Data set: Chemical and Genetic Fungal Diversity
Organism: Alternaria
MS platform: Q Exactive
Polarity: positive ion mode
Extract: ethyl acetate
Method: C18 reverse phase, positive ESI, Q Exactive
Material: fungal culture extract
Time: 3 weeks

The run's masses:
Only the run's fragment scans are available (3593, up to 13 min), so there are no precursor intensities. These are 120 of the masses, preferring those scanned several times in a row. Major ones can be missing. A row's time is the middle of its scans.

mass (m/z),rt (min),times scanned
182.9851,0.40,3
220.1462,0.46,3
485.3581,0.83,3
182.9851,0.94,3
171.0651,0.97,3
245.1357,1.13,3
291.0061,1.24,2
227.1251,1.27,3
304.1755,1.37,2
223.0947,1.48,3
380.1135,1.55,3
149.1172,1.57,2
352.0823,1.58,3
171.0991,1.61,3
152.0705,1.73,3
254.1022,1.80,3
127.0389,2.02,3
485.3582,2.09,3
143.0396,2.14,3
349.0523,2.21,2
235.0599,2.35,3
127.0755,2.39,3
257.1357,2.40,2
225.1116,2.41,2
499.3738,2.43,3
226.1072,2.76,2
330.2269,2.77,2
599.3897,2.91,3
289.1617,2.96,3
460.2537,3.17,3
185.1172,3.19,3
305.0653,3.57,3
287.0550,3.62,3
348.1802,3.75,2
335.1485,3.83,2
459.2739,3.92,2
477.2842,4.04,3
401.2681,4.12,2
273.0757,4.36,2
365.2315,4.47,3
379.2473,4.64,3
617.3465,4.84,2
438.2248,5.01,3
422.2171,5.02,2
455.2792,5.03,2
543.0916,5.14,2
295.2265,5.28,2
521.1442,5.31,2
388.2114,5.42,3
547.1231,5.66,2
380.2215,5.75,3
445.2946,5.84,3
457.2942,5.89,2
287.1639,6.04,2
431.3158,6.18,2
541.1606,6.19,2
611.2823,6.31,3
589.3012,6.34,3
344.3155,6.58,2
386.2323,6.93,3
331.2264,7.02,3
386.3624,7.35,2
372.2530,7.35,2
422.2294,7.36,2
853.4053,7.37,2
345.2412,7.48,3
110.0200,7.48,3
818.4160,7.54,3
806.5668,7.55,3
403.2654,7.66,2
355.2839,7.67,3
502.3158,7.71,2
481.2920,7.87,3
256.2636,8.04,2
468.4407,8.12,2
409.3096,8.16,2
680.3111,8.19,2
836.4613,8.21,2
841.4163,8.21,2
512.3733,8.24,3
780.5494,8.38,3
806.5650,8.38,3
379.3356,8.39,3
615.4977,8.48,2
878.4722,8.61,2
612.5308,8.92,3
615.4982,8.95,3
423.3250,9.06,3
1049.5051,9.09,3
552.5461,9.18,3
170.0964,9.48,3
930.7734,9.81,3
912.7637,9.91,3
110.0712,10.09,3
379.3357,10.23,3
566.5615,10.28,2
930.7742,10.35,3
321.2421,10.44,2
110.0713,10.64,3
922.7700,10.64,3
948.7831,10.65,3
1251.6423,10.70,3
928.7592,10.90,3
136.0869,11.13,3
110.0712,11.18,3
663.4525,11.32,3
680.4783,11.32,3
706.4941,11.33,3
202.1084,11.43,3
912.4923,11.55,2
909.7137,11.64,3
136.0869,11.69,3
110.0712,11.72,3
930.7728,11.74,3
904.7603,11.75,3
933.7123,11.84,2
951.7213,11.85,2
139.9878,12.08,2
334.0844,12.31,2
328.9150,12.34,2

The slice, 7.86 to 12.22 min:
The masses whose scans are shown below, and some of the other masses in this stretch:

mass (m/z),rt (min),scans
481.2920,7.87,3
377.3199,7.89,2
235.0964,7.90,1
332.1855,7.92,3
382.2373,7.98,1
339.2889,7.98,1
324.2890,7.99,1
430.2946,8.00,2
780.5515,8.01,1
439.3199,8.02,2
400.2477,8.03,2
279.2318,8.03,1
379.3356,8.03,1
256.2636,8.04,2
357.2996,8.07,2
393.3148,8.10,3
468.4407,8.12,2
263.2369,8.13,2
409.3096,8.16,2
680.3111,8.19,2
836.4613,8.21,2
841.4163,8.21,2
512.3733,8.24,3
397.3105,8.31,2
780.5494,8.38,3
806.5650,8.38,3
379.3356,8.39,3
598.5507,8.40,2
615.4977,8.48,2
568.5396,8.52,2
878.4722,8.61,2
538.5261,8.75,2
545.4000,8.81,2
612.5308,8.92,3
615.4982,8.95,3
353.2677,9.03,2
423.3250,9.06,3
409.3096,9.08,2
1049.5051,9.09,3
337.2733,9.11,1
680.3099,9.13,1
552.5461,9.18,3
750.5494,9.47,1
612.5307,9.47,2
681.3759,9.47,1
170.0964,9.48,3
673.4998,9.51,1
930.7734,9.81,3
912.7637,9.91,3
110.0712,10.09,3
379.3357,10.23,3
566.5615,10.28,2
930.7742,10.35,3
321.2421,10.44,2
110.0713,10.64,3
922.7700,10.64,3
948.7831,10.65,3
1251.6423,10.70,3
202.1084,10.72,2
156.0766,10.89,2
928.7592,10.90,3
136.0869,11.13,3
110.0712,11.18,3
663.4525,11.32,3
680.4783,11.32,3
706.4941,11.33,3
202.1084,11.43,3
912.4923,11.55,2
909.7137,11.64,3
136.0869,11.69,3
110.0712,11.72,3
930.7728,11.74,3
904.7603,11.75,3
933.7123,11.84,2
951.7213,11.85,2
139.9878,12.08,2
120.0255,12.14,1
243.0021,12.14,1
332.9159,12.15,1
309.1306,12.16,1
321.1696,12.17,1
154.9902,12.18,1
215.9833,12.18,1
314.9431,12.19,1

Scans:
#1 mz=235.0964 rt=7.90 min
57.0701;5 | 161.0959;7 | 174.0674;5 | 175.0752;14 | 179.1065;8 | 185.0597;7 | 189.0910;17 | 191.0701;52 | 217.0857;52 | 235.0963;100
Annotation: C13H15O4+; most likely C13H14O4 as [M+H]+. No structure assigned. Confidence 0.84.
Peaks:
235.0963: C13H15O4+ precursor
217.0857: C13H13O3+
191.0701: C11H11O3+
189.0910: C12H13O2+
185.0597: C12H9O2+
179.1065: C11H15O2+
175.0752: C11H11O2+
161.0959: C11H13O+
57.0701: C4H9+

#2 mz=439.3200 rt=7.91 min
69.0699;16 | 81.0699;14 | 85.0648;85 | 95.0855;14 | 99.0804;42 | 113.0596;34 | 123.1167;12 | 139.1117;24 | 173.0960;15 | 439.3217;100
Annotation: The ion is C29H43O3+. Confidence 0.99.
Peaks:
439.3217: C29H43O3+ precursor
173.0960: C12H13O+
139.1117: C9H15O+
123.1167: C9H15+
113.0596: C6H9O2+
99.0804: C6H11O+
95.0855: C7H11+
85.0648: C5H9O+
81.0699: C6H9+
69.0699: C5H9+

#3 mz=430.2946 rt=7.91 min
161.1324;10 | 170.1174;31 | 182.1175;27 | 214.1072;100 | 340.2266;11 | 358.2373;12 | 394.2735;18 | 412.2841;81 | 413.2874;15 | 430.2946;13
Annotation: C26H39NO4, [M+H]+, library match (level 2). SMILES CCC(C)c1c(O)c(C(=O)C2C3C(C)CC(C)CC3C=CC2C2(C)OC2C)c(O)n1C.
Peaks:
430.2946: C26H40NO4+ precursor
412.2841: C26H38NO3+
394.2735: C26H36NO2+
358.2373: C22H32NO3+ from *C1C=CC2CC(C)CC(C)C2C1C(=O)c1c(O)c(C(C)CC)n(C)c1O
340.2266: C22H30NO2+
214.1072: C10H16NO4+
182.1175: C10H16NO2+
170.1174: C9H16NO2+ from *c1c(O)c(C(C)CC)n(C)c1O
161.1324: C12H17+

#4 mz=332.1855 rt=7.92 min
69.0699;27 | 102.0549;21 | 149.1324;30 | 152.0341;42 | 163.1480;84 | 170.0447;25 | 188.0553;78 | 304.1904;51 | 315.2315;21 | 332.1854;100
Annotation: The ion is C19H26NO4+. Confidence 1.00.
Peaks:
332.1854: C19H26NO4+ precursor
304.1904: C18H26NO3+
170.0447: C7H8NO4+
163.1480: C12H19+
152.0341: C7H6NO3+
149.1324: C11H17+
102.0549: C4H8NO2+
69.0699: C5H9+

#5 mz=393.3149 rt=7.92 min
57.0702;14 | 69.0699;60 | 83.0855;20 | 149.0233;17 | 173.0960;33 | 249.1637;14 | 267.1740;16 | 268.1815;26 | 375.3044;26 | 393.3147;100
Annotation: The ion is C28H41O+. Confidence 0.95.
Peaks:
393.3147: C28H41O+ precursor
375.3044: C28H39+
268.1815: C19H24O+•
267.1740: C19H23O+
249.1637: C19H21+
173.0960: C12H13O+
83.0855: C6H11+
69.0699: C5H9+
57.0702: C4H9+

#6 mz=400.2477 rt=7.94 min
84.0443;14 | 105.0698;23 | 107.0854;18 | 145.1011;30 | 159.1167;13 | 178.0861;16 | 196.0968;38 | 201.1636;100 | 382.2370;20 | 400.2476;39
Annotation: Tentative: Altersetin (C24H33NO4, [M+H]+), CC=CC=CC1C=CC2CC(C)CCC2C1(C)C(O)=C1C(=O)C(C(C)O)N=C1O, or a close isomer. Alternative with the same formula: CC=CC=CC1C=CC2CC(C)CCC2C1(C)C(=O)c1c(O)[nH]c(C(C)O)c1O. (Pyrrolines).
Peaks:
400.2476: C24H34NO4+ precursor
382.2370: C24H32NO3+
201.1636: C15H21+
196.0968: C10H14NO3+
178.0861: C10H12NO2+
159.1167: C12H15+
145.1011: C11H13+
107.0854: C8H11+
105.0698: C8H9+
84.0443: C4H6NO+

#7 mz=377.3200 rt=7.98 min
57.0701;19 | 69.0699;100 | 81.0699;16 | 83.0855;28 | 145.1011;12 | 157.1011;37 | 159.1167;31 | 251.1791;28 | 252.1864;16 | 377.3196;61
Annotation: The ion is C28H41+. Confidence 1.00. Class: Steroids and steroid derivatives.
Peaks:
377.3196: C28H41+ precursor
252.1864: C19H24+•
251.1791: C19H23+
159.1167: C12H15+
157.1011: C12H13+
145.1011: C11H13+
83.0855: C6H11+
81.0699: C6H9+
69.0699: C5H9+
57.0701: C4H9+

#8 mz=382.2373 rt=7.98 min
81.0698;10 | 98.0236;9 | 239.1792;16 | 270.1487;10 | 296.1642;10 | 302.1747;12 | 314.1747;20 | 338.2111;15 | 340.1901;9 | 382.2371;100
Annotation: The ion is C24H32NO3+. Confidence 1.00.
Peaks:
382.2371: C24H32NO3+ precursor
340.1901: C21H26NO3+
338.2111: C22H28NO2+
314.1747: C19H24NO3+
302.1747: C18H24NO3+
296.1642: C19H22NO2+
270.1487: C17H20NO2+
239.1792: C18H23+
98.0236: C4H4NO2+
81.0698: C6H9+

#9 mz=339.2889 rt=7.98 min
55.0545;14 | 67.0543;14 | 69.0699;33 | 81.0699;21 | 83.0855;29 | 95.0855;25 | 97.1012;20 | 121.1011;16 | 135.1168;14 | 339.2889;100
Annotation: The ion is C21H39O3+. Confidence 1.00.
Peaks:
339.2889: C21H39O3+ precursor
135.1168: C10H15+
121.1011: C9H13+
97.1012: C7H13+
95.0855: C7H11+
83.0855: C6H11+
81.0699: C6H9+
69.0699: C5H9+
67.0543: C5H7+
55.0545: C4H7+

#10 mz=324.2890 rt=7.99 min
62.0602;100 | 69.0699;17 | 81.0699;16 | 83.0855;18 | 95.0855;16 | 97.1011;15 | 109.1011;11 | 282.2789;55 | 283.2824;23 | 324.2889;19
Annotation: N-acylethanolamine; NAE 18:2; C20H37NO2; [M+H]+.
Peaks:
324.2889: C20H38NO2+ precursor
282.2789: C18H36NO+
109.1011: C8H13+
97.1011: C7H13+
95.0855: C7H11+
83.0855: C6H11+
81.0699: C6H9+
69.0699: C5H9+
62.0602: C2H8NO+

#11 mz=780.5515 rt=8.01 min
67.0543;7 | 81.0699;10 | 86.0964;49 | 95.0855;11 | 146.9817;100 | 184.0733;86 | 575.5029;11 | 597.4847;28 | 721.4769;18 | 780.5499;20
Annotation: C42H80NNaO8P+; most likely C42H80NO8P as [M+Na]+. No structure assigned. Confidence 0.96. Class: Glycerophospholipids.
Peaks:
780.5499: C42H80NNaO8P+ precursor
721.4769: C39H71NaO8P+
575.5029: C37H67O4+
146.9817: C2H5NaO4P+
95.0855: C7H11+
86.0964: C5H12N+
81.0699: C6H9+
67.0543: C5H7+

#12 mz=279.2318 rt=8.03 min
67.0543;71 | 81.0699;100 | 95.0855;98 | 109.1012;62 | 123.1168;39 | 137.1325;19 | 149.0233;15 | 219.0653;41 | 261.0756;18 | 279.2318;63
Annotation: The ion is C18H31O2+. Confidence 1.00.
Peaks:
279.2318: C18H31O2+ precursor
137.1325: C10H17+
123.1168: C9H15+
109.1012: C8H13+
95.0855: C7H11+
81.0699: C6H9+
67.0543: C5H7+

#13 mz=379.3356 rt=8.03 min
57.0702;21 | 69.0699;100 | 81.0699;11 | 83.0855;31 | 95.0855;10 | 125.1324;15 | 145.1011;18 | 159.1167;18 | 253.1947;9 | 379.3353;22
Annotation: The ion is C28H43+. Confidence 1.00. Class: Steroids and steroid derivatives.
Peaks:
379.3353: C28H43+ precursor
253.1947: C19H25+
159.1167: C12H15+
145.1011: C11H13+
125.1324: C9H17+
95.0855: C7H11+
83.0855: C6H11+
81.0699: C6H9+
69.0699: C5H9+
57.0702: C4H9+
Structure candidates, most likely first:
0.26 Ergosterol, CC(C)C(C)C=CC(C)C1CCC2C3=CC=C4CC(O)CCC4(C)C3CCC21C as [M+H-H2O]+
0.08 CC(C)C(C)C=CC(C)C1CCC2C3C(O)C=C4CC(O)CCC4(C)C3CCC12C as [M+H-2H2O]+
0.04 CC1=C(C=CC2=CCCC3(C)C2CCC3C(C)C=CC(C)C(C)C)CC(O)CC1 as [M+H-H2O]+
0.03 ergosta-7,22-diene-3beta,6beta-diol, CC(C)C(C)C=CC(C)C1CCC2C3=CC(O)C4CC(O)CCC4(C)C3CCC21C as [M+H-2H2O]+
0.59 other

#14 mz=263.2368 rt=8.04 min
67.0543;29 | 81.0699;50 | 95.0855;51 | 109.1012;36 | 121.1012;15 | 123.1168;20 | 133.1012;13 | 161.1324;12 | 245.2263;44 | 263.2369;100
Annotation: The ion is C18H31O+. Confidence 1.00. Class: Fatty Acyls. May be an in-source fragment.
Peaks:
263.2369: C18H31O+ precursor
245.2263: C18H29+
161.1324: C12H17+
133.1012: C10H13+
123.1168: C9H15+
121.1012: C9H13+
109.1012: C8H13+
95.0855: C7H11+
81.0699: C6H9+
67.0543: C5H7+

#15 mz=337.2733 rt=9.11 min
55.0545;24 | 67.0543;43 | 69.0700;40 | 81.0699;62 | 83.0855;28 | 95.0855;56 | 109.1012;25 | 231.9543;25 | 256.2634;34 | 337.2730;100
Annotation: A weak lead: MG 18:2, C21H38O4, [M+H-H2O]+. Confidence 0.69.
Peaks:
337.2730: C21H37O3+ precursor
109.1012: C8H13+
95.0855: C7H11+
83.0855: C6H11+
81.0699: C6H9+
69.0700: C5H9+
67.0543: C5H7+
55.0545: C4H7+

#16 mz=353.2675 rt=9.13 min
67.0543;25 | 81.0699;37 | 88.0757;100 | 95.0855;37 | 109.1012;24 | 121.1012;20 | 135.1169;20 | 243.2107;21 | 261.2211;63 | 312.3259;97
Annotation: The ion is C21H37O4+. Confidence 0.96.
Peaks:
261.2211: C18H29O+
243.2107: C18H27+
135.1169: C10H15+
121.1012: C9H13+
109.1012: C8H13+
95.0855: C7H11+
81.0699: C6H9+
67.0543: C5H7+

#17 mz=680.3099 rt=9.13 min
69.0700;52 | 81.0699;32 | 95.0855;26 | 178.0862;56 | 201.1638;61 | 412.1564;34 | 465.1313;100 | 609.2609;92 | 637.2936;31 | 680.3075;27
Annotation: Ranked ion formulas (unconfirmed): C30H50NO16+ 0.34. Small ions: 95.0855 C7H11+, 81.0699 C6H9+, 69.0700 C5H9+.

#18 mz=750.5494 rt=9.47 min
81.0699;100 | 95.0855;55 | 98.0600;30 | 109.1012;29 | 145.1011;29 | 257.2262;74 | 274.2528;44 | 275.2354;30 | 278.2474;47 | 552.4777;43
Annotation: A weak lead: HexCer 37:5;O3, C43H75NO9, [M+H]+. Confidence 0.76.
Peaks:
552.4777: C37H62NO2+
278.2474: C18H32NO+
274.2528: C19H32N+
257.2262: C19H29+
145.1011: C11H13+
109.1012: C8H13+
98.0600: C5H8NO+
95.0855: C7H11+
81.0699: C6H9+

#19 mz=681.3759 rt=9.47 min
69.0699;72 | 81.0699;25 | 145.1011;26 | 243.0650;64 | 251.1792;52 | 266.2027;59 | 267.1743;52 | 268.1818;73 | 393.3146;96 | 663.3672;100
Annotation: Small ions: 145.1011 C11H13+, 81.0699 C6H9+, 69.0699 C5H9+.

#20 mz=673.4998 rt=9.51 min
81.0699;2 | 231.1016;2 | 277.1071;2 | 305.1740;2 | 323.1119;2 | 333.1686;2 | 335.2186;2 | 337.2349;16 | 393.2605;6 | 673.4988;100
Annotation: Best ion formula, uncertain: C39H70NaO7+.
Peaks:
673.4988: C39H70NaO7+ precursor
393.2605: C21H38NaO5+
337.2349: C18H34NaO4+
335.2186: C18H32NaO4+
333.1686: C19H25O5+
305.1740: C18H25O4+
277.1071: C15H17O5+
231.1016: C14H15O3+
81.0699: C6H9+

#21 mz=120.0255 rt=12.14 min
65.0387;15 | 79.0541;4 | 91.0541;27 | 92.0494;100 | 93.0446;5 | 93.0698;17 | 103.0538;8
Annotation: Not annotated.

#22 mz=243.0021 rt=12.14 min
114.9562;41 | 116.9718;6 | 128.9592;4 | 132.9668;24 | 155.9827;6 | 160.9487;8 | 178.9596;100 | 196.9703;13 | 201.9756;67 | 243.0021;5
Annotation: Reads as inorganic or metal-containing ion. Confidence 0.80.

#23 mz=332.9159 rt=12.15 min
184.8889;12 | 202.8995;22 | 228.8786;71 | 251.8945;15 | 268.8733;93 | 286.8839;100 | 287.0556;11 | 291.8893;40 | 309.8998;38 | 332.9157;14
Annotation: Reads as inorganic or metal-containing ion. Confidence 0.80.

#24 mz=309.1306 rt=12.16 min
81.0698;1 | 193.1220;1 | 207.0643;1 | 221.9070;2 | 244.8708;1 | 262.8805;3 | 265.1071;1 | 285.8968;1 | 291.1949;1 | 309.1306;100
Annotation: Best ion formula, uncertain: C14H22NaO6+. A better scan would help confirm this.

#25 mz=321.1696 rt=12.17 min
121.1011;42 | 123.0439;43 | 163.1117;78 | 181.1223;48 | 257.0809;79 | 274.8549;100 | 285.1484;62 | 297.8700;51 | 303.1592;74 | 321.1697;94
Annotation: C18H25O5+; most likely C18H24O5 as [M+H]+. No structure assigned. Confidence 0.86.
Peaks:
321.1697: C18H25O5+ precursor
303.1592: C18H23O4+
285.1484: C18H21O3+
181.1223: C11H17O2+
163.1117: C11H15O+
123.0439: C7H7O2+
121.1011: C9H13+

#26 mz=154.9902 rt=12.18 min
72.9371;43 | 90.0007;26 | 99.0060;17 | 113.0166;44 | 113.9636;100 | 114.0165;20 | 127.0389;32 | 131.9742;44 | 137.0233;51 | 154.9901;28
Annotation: Probably not a sample metabolite as such: iron adduct ion, FeC4H7N2O+. Confidence 0.91.

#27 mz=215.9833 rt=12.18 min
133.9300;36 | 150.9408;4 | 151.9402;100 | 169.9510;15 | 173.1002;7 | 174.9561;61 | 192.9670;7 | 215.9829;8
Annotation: Reads as inorganic or metal-containing ion. Confidence 0.80.

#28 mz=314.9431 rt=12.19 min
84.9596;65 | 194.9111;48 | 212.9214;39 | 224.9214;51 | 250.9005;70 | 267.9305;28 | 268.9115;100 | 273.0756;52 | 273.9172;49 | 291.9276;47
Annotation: Reads as inorganic or metal-containing ion. Confidence 0.80.

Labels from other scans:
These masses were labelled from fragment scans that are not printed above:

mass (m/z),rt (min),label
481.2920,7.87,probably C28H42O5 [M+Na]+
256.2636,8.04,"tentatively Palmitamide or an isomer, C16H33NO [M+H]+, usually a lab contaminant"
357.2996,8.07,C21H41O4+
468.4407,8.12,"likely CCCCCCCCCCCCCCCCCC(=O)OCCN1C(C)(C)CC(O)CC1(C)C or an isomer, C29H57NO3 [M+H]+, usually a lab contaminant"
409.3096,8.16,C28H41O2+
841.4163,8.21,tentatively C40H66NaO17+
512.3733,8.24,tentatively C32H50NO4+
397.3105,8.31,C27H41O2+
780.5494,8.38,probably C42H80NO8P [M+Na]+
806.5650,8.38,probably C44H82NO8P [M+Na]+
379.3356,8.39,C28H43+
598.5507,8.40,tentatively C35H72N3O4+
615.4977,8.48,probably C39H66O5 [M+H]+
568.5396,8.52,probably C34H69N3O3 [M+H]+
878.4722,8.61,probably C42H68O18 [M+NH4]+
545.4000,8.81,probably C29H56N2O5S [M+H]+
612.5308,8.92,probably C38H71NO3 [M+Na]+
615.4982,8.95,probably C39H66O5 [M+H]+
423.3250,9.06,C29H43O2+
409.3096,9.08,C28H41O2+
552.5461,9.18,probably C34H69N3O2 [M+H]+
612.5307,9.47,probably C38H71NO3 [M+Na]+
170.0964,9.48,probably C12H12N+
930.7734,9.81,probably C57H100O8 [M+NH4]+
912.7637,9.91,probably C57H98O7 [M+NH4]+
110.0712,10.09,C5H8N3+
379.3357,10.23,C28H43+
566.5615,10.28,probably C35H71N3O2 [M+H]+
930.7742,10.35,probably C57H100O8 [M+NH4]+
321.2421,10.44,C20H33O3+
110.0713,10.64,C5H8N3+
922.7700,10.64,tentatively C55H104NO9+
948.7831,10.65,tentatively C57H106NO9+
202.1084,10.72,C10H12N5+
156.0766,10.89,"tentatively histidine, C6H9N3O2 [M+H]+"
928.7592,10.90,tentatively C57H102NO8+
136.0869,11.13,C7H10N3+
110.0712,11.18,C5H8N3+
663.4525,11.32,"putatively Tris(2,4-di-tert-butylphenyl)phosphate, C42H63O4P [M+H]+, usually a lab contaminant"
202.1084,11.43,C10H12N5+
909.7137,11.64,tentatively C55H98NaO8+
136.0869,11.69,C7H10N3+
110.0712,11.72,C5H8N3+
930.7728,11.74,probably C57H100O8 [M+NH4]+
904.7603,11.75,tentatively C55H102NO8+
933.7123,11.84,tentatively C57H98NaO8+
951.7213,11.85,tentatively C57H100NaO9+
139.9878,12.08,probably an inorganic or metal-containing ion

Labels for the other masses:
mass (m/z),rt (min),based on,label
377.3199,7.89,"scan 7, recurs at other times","C28H41+ (perhaps background, or a peak's tail)"
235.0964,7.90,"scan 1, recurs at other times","probably C13H14O4 [M+H]+ (perhaps background, or a peak's tail)"
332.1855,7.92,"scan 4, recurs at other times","C19H26NO4+ (perhaps background, or a peak's tail)"
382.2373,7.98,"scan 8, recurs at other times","C24H32NO3+ (perhaps background, or a peak's tail)"
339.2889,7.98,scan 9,C21H39O3+
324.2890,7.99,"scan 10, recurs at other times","NAE 18:2, C20H37NO2 [M+H]+ (perhaps background, or a peak's tail)"
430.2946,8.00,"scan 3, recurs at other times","putatively CCC(C)c1c(O)c(C(=O)C2C3C(C)CC(C)CC3C=CC2C2(C)OC2C)c(O)n1C, C26H39NO4 [M+H]+ (perhaps background, or a peak's tail)"
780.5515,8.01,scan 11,probably C42H80NO8P [M+Na]+
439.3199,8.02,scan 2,C29H43O3+
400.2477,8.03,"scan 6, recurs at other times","tentatively Altersetin or an isomer, C24H33NO4 [M+H]+ (perhaps background, or a peak's tail)"
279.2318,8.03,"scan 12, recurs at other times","C18H31O2+ (perhaps background, or a peak's tail)"
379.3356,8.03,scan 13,C28H43+
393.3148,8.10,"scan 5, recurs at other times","C28H41O+ (perhaps background, or a peak's tail)"
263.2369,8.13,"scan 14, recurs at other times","C18H31O+ (perhaps background, or a peak's tail)"
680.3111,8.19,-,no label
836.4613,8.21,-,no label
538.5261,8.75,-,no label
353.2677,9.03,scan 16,C21H37O4+
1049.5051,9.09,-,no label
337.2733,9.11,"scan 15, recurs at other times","tentatively MG 18:2, C21H38O4 [M+H-H2O]+ (perhaps background, or a peak's tail)"
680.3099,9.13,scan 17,no label
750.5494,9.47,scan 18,"tentatively HexCer 37:5;O3, C43H75NO9 [M+H]+"
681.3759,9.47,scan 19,no label
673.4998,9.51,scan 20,tentatively C39H70NaO7+
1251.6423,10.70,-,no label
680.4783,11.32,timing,"probably [M+NH4]+ of the molecule that gives 663.4525 (putatively Tris(2,4-di-tert-butylphenyl)phosphate), usually a lab contaminant"
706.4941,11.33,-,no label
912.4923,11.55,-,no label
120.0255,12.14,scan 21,no label
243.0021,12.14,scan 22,probably an inorganic or metal-containing ion
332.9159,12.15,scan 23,probably an inorganic or metal-containing ion
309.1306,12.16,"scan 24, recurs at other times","tentatively C14H22NaO6+ (perhaps background, or a peak's tail)"
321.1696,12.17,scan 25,probably C18H24O5 [M+H]+
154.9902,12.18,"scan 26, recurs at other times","probably an iron adduct ion (perhaps background, or a peak's tail)"
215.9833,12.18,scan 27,probably an inorganic or metal-containing ion
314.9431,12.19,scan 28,probably an inorganic or metal-containing ion

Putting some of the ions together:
- At 11.32 min, 2 masses probably come from one molecule, putatively Tris(2,4-di-tert-butylphenyl)phosphate (C42H63O4P), usually a lab contaminant: 663.4525 [M+H]+ and 680.4783 [M+NH4]+.